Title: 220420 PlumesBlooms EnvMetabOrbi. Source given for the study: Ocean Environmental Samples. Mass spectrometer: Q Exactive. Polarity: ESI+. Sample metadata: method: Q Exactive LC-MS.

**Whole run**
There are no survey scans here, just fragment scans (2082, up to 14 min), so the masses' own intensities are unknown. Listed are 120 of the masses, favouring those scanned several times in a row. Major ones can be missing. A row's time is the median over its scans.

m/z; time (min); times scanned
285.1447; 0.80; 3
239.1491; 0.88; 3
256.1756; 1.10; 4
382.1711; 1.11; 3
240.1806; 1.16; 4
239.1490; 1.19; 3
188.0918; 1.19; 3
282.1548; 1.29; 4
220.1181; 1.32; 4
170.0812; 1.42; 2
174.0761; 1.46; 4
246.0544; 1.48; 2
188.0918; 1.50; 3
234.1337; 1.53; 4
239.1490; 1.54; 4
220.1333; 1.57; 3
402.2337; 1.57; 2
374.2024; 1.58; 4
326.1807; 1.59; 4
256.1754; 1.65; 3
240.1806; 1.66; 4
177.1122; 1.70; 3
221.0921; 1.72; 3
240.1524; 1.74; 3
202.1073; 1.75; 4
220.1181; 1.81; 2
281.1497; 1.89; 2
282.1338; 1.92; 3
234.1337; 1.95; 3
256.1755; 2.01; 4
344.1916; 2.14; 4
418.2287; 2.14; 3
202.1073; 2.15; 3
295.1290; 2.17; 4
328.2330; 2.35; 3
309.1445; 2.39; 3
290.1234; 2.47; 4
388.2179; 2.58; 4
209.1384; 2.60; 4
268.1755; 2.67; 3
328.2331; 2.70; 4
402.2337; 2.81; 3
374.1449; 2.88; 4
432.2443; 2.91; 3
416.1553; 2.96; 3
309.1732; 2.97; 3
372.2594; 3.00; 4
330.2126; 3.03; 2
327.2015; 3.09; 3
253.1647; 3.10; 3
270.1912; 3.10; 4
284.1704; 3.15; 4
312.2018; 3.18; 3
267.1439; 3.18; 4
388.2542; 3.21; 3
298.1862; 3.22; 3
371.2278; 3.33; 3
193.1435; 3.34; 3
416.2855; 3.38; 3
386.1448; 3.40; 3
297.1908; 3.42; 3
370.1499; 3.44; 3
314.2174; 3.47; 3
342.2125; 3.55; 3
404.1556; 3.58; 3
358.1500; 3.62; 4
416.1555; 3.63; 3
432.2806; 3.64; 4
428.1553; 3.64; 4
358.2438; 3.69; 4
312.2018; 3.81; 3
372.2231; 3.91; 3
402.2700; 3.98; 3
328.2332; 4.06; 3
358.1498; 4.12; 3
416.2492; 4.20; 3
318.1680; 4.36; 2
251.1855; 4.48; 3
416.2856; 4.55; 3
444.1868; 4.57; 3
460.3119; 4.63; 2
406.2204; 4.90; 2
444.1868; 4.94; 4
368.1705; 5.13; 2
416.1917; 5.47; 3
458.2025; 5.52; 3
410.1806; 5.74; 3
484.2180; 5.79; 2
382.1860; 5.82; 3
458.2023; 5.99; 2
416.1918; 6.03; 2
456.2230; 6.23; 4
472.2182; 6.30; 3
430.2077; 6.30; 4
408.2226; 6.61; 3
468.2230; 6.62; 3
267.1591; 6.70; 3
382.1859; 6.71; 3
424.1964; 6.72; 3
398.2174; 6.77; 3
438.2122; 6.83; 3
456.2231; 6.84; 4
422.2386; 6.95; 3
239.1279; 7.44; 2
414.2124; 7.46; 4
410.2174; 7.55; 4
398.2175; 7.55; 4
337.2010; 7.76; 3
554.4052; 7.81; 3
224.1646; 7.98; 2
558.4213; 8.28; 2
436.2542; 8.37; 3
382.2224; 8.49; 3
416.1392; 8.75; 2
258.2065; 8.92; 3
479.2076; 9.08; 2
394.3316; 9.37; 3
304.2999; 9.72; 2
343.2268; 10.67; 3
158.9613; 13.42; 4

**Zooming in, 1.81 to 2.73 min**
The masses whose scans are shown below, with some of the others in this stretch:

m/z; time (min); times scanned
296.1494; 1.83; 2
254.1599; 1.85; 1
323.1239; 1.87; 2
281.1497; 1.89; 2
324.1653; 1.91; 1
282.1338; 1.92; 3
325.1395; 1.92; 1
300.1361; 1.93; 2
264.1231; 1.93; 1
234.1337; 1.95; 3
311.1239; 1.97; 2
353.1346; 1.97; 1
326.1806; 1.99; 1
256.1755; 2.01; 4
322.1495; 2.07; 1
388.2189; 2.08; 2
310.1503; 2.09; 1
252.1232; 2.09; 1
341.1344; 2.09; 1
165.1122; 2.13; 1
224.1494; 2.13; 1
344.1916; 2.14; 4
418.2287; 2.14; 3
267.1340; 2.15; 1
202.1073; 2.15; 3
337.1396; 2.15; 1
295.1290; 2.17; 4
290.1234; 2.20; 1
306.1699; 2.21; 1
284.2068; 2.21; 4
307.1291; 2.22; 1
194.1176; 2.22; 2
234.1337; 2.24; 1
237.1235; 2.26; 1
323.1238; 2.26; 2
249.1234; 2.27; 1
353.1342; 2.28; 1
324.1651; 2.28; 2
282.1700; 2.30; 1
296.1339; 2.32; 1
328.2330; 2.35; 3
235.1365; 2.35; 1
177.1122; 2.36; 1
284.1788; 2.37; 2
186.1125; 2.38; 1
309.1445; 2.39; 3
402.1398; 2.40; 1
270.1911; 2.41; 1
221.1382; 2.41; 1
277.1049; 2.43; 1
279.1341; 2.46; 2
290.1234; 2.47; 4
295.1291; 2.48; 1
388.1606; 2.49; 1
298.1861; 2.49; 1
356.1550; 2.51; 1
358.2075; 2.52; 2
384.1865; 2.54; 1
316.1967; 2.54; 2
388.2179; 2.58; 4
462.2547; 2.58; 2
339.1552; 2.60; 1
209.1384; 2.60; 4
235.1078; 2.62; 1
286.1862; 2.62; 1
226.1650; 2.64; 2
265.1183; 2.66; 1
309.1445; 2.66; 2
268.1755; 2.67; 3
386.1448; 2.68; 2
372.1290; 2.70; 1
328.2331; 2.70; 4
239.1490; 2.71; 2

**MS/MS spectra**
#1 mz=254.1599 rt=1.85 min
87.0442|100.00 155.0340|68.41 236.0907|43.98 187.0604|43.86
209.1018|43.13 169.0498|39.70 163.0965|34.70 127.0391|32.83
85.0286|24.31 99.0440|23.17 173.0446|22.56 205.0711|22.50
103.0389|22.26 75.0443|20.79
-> Likely formula C10H20O6 ([M+NH4]+, ion C10H24NO6+). A better scan would help confirm this.
Peak formulas, by exact mass: 75.0443 = C3H7O2+ (loss of C7H17NO4) | 85.0286 = C4H5O2+ | 87.0442 = C4H7O2+ | 99.0440 = C5H7O2+ | 103.0389 = C4H7O3+ | 127.0391 = C6H7O3+ | 163.0965 = C7H15O4+ (loss of C3H9NO2) | 209.1018 = C8H17O6+ (loss of C2H7N)

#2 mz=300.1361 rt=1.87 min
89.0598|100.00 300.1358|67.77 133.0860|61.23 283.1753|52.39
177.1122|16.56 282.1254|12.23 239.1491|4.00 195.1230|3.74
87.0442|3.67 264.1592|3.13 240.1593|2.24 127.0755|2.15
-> Losses from the precursor: H2O to 282.1254. By mass alone: 133.0860 C6H13O3+, 89.0598 C4H9O2+. No formula scored well. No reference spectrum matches.

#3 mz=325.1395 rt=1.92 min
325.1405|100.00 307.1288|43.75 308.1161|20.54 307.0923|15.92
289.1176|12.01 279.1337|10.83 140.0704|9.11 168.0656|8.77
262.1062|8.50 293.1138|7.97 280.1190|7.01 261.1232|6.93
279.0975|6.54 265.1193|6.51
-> Likely formula C15H20N2O6 ([M+H]+, ion C15H21N2O6+).
Peak formulas, by exact mass: 140.0704 = C7H10NO2+ (loss of C8H11NO4) | 168.0656 = C8H10NO3+ (loss of C7H11NO3) | 261.1232 = C14H17N2O3+ (loss of CH2O2 + H2O) | 265.1193 = C13H17N2O4+ (loss of C2H4O2) | 279.0975 = C13H15N2O5+ (loss of C2H6O) | 279.1337 = C14H19N2O4+ (loss of CH2O2) | 280.1190 = C14H18NO5+ (loss of CH3NO) | 289.1176 = C15H17N2O4+ (loss of 2 H2O) | 293.1138 = C14H17N2O5+ (loss of CH4O) | 307.1288 = C15H19N2O5+ (loss of H2O) | 325.1405 = C15H21N2O6+ precursor

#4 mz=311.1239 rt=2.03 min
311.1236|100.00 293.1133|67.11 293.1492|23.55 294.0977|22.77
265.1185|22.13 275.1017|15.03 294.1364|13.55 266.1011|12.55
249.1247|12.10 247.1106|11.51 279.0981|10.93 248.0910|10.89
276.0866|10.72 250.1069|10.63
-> Likely formula C14H18N2O6 ([M+H]+, ion C14H19N2O6+).
Peak formulas, by exact mass: 248.0910 = C13H14NO4+ (loss of CH5NO2) | 250.1069 = C13H16NO4+ (loss of CH3NO2) | 265.1185 = C13H17N2O4+ (loss of CH2O2) | 276.0866 = C14H14NO5+ (loss of H2O + NH3) | 279.0981 = C13H15N2O5+ (loss of CH4O) | 293.1133 = C14H17N2O5+ (loss of H2O) | 294.0977 = C14H16NO6+ (loss of NH3) | 311.1236 = C14H19N2O6+ precursor

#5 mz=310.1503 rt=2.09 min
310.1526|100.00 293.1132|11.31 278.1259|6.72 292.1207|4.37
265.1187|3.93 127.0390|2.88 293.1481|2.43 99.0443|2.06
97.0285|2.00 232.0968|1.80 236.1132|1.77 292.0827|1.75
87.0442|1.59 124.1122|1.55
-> Reads as metal adduct ion.

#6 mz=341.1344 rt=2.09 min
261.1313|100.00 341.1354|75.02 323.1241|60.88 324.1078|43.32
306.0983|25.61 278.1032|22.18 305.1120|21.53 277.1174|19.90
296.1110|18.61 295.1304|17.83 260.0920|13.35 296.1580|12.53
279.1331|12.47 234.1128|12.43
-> The ion is C15H21N2O7+.
Peak formulas, by exact mass: 234.1128 = C13H16NO3+ (loss of C2H5NO4) | 260.0920 = C14H14NO4+ | 278.1032 = C14H16NO5+ (loss of CH5NO2) | 279.1331 = C14H19N2O4+ (loss of CH2O3) | 306.0983 = C15H16NO6+ (loss of H2O + NH3) | 323.1241 = C15H19N2O6+ (loss of H2O) | 324.1078 = C15H18NO7+ (loss of NH3) | 341.1354 = C15H21N2O7+ precursor

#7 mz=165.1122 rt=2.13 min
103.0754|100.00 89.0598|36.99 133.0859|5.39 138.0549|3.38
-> Likely Triethylene glycol monomethyl ether, COCCOCCOCCO (C7H16O4, [M+H]+). Likely class: Organooxygen compounds.
Ranked candidates for C7H16O4 [M+H]+: Triethylene glycol monomethyl ether, COCCOCCOCCO (0.75) | something else (0.25)
Peak formulas, by exact mass: 89.0598 = C4H9O2+ (loss of C3H8O2) | 103.0754 = C5H11O2+ (loss of C2H6O2) | 133.0859 = C6H13O3+ (loss of CH4O)

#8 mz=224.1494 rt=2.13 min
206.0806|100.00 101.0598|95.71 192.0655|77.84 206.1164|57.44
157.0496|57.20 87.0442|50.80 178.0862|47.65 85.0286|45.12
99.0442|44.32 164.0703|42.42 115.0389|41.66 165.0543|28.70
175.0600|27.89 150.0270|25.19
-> Ion formula probably C9H22NO5+. This spectrum alone may not be enough to confirm it.

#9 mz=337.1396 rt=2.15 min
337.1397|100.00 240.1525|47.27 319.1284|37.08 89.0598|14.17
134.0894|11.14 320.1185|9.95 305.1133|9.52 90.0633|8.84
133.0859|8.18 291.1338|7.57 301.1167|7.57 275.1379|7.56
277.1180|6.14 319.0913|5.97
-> The ion is C16H21N2O6+.

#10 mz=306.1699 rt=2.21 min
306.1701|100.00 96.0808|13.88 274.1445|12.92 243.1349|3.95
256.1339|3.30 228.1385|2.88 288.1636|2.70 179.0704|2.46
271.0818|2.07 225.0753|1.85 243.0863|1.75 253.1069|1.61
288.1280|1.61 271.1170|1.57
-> [M+H]+ of C17H23NO4; a weak lead is COC1CC=C2CCN3CCCC4(O)COC(=O)C=C4C23C1 or something close to it.
Ranked candidates for C17H23NO4 [M+H]+: COC1CC=C2CCN3CCCC4(O)COC(=O)C=C4C23C1 (0.18) | something else (0.82)
Peak formulas, by exact mass: 96.0808 = C6H10N+ | 179.0704 = C10H11O3+ (loss of C7H13NO) | 228.1385 = C15H18NO+ (loss of C2H6O3) | 256.1339 = C16H18NO2+ | 274.1445 = C16H20NO3+ (loss of CH4O) | 306.1701 = C17H24NO4+ precursor

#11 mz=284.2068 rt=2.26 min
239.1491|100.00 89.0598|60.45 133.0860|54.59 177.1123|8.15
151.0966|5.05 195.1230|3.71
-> [M+NH4]+ of C12H26O6; best candidate, uncertain: 3,6,9,12,15-Pentaoxaheptadecan-1-ol, CCOCCOCCOCCOCCOCCO. Likely class: Organooxygen compounds.
Ranked candidates for C12H26O6 [M+NH4]+: 3,6,9,12,15-Pentaoxaheptadecan-1-ol, CCOCCOCCOCCOCCOCCO (0.55) | something else (0.45)
Peak formulas, by exact mass: 89.0598 = C4H9O2+ | 133.0860 = C6H13O3+ | 151.0966 = C6H15O4+ (loss of C6H15NO2) | 239.1491 = C10H23O6+ (loss of C2H7N)

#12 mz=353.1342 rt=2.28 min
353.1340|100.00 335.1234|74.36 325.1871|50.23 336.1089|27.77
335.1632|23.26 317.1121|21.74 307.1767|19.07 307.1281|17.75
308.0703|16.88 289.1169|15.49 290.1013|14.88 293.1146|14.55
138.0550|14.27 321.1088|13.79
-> Ion formula probably C16H21N2O7+.

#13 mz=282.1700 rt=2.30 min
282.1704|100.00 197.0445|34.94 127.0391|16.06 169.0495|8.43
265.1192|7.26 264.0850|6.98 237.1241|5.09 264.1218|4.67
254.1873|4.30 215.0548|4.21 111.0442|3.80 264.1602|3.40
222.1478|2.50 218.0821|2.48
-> The ion is C15H24NO4+.

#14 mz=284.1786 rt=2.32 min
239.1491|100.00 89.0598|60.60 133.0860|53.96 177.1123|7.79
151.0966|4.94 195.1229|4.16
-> Likely formula C12H26O7 ([M+H]+, ion C12H27O7+). What was isolated is the M+1 isotope of that ion.

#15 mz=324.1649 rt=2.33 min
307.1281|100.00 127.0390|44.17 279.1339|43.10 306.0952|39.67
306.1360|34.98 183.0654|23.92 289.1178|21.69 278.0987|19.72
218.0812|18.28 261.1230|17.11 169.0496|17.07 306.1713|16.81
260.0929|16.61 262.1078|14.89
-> No formula scored well. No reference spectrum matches.

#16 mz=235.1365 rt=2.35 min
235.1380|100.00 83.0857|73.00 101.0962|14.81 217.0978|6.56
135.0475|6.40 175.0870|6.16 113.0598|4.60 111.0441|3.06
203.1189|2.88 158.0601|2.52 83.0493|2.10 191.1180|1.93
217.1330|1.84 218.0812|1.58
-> Tentative formulas, best first: C11H23O3S+ 0.55. If right, neutral C11H22O3S, [M+H]+. Assuming C11H23O3S+: fragments: 135.0475 C5H11O2S+, 113.0598 C6H9O2+, 111.0441 C6H7O2+, 101.0962 C6H13O+, 83.0857 C6H11+. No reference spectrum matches.

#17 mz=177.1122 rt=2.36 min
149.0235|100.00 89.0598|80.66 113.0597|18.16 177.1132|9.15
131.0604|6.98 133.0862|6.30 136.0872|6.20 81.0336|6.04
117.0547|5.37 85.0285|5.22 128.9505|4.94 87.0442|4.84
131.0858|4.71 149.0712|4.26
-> The ion is C8H17O4+.

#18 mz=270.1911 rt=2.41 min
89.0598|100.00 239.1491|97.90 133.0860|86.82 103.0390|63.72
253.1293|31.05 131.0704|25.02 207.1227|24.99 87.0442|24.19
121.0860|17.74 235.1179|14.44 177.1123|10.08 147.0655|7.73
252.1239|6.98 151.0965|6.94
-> Likely formula C11H24O6 ([M+NH4]+, ion C11H28NO6+). A better scan would help confirm this.
Peak formulas, by exact mass: 87.0442 = C4H7O2+ | 89.0598 = C4H9O2+ | 103.0390 = C4H7O3+ | 121.0860 = C5H13O3+ (loss of C6H15NO3) | 131.0704 = C6H11O3+ | 133.0860 = C6H13O3+ | 147.0655 = C6H11O4+ | 151.0965 = C6H15O4+ (loss of C5H13NO2) | 177.1123 = C8H17O4+ | 207.1227 = C9H19O5+ | 239.1491 = C10H23O6+ (loss of CH5N)

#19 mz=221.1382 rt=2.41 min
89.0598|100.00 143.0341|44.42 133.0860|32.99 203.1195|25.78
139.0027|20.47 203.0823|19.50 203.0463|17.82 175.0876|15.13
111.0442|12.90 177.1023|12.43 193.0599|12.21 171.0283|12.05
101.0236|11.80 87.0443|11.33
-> By mass alone: 133.0860 C6H13O3+, 89.0598 C4H9O2+, 87.0443 C4H7O2+. No formula scored well. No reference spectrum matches.

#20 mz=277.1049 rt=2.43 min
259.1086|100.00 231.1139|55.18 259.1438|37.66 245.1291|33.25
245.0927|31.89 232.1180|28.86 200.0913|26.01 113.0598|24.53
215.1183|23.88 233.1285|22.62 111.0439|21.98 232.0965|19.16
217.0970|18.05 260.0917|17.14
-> By mass alone: 113.0598 C6H9O2+, 111.0439 C6H7O2+. No formula scored well. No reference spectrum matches.

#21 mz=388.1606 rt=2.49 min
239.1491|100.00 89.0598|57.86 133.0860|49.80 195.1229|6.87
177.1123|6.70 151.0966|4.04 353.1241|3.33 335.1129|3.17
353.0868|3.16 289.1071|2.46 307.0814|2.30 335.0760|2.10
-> Likely formula C17H22O9 ([M+NH4]+, ion C17H26NO9+). A better scan would help confirm this.
Peak formulas, by exact mass: 89.0598 = C4H9O2+ | 133.0860 = C6H13O3+ | 151.0966 = C6H15O4+ | 177.1123 = C8H17O4+ | 195.1229 = C8H19O5+ (loss of C9H7NO4)

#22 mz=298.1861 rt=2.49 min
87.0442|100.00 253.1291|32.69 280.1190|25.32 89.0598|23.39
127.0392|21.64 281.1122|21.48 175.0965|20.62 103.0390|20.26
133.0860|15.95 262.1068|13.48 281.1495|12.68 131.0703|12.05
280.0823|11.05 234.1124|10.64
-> Ion formula probably C12H28NO7+.
Peak formulas, by exact mass: 87.0442 = C4H7O2+ | 89.0598 = C4H9O2+ | 103.0390 = C4H7O3+ | 127.0392 = C6H7O3+ | 131.0703 = C6H11O3+ | 133.0860 = C6H13O3+ (loss of C6H15NO4) | 253.1291 = C10H21O7+ (loss of C2H7N)

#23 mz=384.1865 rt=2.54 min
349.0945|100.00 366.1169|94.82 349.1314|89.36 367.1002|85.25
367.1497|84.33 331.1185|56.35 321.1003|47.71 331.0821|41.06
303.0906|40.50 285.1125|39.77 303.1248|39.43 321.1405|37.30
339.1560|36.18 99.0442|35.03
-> By mass alone: 99.0442 C5H7O2+. No formula scored well. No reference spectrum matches.

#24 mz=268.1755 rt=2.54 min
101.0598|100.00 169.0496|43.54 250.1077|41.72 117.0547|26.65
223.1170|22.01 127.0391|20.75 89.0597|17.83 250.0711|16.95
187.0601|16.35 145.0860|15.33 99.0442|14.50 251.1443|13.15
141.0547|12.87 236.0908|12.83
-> Ion formula probably C11H26NO6+.
Peak formulas, by exact mass: 89.0597 = C4H9O2+ (loss of C7H17NO4) | 99.0442 = C5H7O2+ | 101.0598 = C5H9O2+ | 117.0547 = C5H9O3+ | 127.0391 = C6H7O3+ | 141.0547 = C7H9O3+ | 145.0860 = C7H13O3+ | 223.1170 = C9H19O6+ (loss of C2H7N)

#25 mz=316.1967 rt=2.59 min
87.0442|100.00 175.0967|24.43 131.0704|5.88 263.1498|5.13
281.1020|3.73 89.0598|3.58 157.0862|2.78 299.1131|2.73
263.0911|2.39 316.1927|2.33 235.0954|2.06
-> Ion formula probably C12H30NO8+.
Peak formulas, by exact mass: 87.0442 = C4H7O2+ | 131.0704 = C6H11O3+ | 263.1498 = C12H23O6+ (loss of 2 H2O + NH3)

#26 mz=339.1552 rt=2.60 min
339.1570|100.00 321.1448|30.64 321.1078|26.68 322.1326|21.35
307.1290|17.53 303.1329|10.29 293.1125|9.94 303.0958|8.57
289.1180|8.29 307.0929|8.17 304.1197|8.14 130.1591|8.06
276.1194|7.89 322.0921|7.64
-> The ion is C16H23N2O6+. A better scan would help confirm this.
Ranked candidates for C16H22N2O6 [M+H]+: Pyriferine b, C=C1CCC(OC)C(=O)C1=C(O)C1(C)NC(=O)CCC(N)C(=O)O1 (0.11) | something else (0.89)
Peak formulas, by exact mass: 289.1180 = C15H17N2O4+ | 293.1125 = C14H17N2O5+ (loss of C2H6O) | 307.1290 = C15H19N2O5+ (loss of CH4O) | 321.1448 = C16H21N2O5+ (loss of H2O) | 339.1570 = C16H23N2O6+ precursor

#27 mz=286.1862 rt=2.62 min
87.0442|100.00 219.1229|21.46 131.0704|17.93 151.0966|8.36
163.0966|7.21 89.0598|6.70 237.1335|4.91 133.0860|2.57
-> Likely formula C11H24O7 ([M+NH4]+, ion C11H28NO7+).
Ranked candidates for C11H24O7 [M+NH4]+: COC(O)COCCOCCOCCOCCO (0.23) | something else (0.77)
Peak formulas, by exact mass: 87.0442 = C4H7O2+ | 89.0598 = C4H9O2+ | 131.0704 = C6H11O3+ | 151.0966 = C6H15O4+ (loss of C5H13NO3) | 219.1229 = C10H19O5+ | 237.1335 = C10H21O6+

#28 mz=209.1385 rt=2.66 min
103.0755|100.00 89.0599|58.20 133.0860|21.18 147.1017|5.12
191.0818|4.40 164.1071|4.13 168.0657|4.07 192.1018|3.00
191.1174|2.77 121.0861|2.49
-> Likely COCCOCCOCCOCCO (C9H20O5, [M+H]+).
Ranked candidates for C9H20O5 [M+H]+: COCCOCCOCCOCCO (0.82) | something else (0.18)
Peak formulas, by exact mass: 89.0599 = C4H9O2+ (loss of C5H12O3) | 103.0755 = C5H11O2+ (loss of C4H10O3) | 133.0860 = C6H13O3+ (loss of C3H8O2) | 147.1017 = C7H15O3+ (loss of C2H6O2)

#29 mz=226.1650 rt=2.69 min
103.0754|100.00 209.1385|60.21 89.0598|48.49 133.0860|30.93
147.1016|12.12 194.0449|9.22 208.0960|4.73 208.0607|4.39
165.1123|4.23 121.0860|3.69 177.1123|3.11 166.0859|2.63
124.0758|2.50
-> Appears at about the same time as scan 28, and the two masses fit one molecule, C9H20O5, as [M+H]+ there and [M+NH4]+ here. Likely COCCOCCOCCOCCO (C9H20O5, [M+NH4]+). Likely class: Organooxygen compounds.
Ranked candidates for C9H20O5 [M+NH4]+: COCCOCCOCCOCCO (0.71) | something else (0.29)
Peak formulas, by exact mass: 89.0598 = C4H9O2+ | 103.0754 = C5H11O2+ | 133.0860 = C6H13O3+ | 147.1016 = C7H15O3+ | 165.1123 = C7H17O4+ (loss of C2H7NO) | 209.1385 = C9H21O5+ (loss of NH3)

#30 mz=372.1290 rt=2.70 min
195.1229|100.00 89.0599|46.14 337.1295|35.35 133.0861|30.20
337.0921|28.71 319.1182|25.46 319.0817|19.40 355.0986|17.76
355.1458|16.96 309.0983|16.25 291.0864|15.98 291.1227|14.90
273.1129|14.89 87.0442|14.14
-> Likely formula C16H18O9 ([M+NH4]+, ion C16H22NO9+).

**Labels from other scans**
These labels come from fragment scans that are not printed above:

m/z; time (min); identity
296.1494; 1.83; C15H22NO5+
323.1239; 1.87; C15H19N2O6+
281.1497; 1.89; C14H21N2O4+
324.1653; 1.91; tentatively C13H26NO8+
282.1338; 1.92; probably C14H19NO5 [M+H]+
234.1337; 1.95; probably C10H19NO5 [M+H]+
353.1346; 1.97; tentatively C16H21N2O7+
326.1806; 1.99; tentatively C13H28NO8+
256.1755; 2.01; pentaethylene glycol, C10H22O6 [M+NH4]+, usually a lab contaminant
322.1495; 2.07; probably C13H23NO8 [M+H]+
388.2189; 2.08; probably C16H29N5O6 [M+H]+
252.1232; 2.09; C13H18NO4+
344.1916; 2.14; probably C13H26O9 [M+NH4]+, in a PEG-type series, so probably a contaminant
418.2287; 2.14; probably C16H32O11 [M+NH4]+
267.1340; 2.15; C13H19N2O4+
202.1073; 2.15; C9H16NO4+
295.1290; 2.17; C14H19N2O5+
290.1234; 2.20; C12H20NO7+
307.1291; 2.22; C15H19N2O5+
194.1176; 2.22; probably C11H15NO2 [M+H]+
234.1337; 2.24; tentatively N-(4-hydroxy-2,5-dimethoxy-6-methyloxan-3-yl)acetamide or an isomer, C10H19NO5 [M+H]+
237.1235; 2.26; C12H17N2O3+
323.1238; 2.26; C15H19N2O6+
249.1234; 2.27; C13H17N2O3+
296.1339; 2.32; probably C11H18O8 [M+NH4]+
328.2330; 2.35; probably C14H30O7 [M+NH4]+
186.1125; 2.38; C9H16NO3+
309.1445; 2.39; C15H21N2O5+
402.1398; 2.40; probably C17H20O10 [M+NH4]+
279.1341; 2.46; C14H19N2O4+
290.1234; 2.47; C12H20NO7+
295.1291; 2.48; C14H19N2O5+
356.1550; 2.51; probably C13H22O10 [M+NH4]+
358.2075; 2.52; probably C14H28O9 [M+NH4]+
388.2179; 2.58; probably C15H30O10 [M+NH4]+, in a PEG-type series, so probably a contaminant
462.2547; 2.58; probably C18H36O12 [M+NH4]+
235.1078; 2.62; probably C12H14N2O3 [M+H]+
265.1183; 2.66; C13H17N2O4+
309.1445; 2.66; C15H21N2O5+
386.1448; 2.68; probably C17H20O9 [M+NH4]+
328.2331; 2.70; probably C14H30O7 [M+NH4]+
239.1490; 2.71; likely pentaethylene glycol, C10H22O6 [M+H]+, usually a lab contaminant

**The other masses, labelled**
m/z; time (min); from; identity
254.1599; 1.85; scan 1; probably C10H20O6 [M+NH4]+
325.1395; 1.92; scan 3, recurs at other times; probably C15H20N2O6 [M+H]+ (perhaps background, or a peak's tail)
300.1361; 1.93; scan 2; unknown
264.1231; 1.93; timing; probably [M+H-H2O]+ of the molecule that gives 282.1338 (C14H19NO5)
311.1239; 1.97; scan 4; probably C14H18N2O6 [M+H]+
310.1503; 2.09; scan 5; probably a metal adduct ion
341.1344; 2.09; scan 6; C15H21N2O7+
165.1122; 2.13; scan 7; likely Triethylene glycol monomethyl ether, C7H16O4 [M+H]+, usually a lab contaminant
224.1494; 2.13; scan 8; tentatively C9H22NO5+
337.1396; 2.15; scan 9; probably C16H21N2O6+
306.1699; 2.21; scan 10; tentatively COC1CC=C2CCN3CCCC4(O)COC(=O)C=C4C23C1 or an isomer, C17H23NO4 [M+H]+
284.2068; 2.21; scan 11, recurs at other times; tentatively 3,6,9,12,15-Pentaoxaheptadecan-1-ol, C12H26O6 [M+NH4]+, usually a lab contaminant (perhaps background, or a peak's tail)
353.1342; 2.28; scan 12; tentatively C16H21N2O7+
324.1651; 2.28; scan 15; unknown
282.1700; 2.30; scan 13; probably C15H24NO4+
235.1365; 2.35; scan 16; unknown
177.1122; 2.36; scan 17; probably C8H17O4+
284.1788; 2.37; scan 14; perhaps an isotope peak of C12H27O7+
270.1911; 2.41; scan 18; probably C11H24O6 [M+NH4]+, in a PEG-type series, so probably a contaminant
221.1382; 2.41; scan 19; unknown
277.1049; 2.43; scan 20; unknown
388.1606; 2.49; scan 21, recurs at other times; probably C17H22O9 [M+NH4]+ (perhaps background, or a peak's tail)
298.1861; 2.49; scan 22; tentatively C12H28NO7+
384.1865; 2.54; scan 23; unknown
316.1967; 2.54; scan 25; tentatively C12H30NO8+
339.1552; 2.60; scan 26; probably C16H23N2O6+
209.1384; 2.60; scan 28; likely COCCOCCOCCOCCO, C9H20O5 [M+H]+, usually a lab contaminant
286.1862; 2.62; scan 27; probably C11H24O7 [M+NH4]+
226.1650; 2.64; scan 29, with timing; probably [M+NH4]+ of the molecule that gives 209.1384 (likely COCCOCCOCCOCCO), usually a lab contaminant
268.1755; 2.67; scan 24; tentatively C11H26NO6+
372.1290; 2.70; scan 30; probably C16H18O9 [M+NH4]+

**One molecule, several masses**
- At 1.92 min, 2 masses probably come from one molecule, C14H19NO5: 282.1338 [M+H]+ and 264.1231 [M+H-H2O]+.
- At 2.60 min, 2 masses probably come from one molecule, likely COCCOCCOCCOCCO (C9H20O5), usually a lab contaminant: 209.1384 [M+H]+ and 226.1650 [M+NH4]+.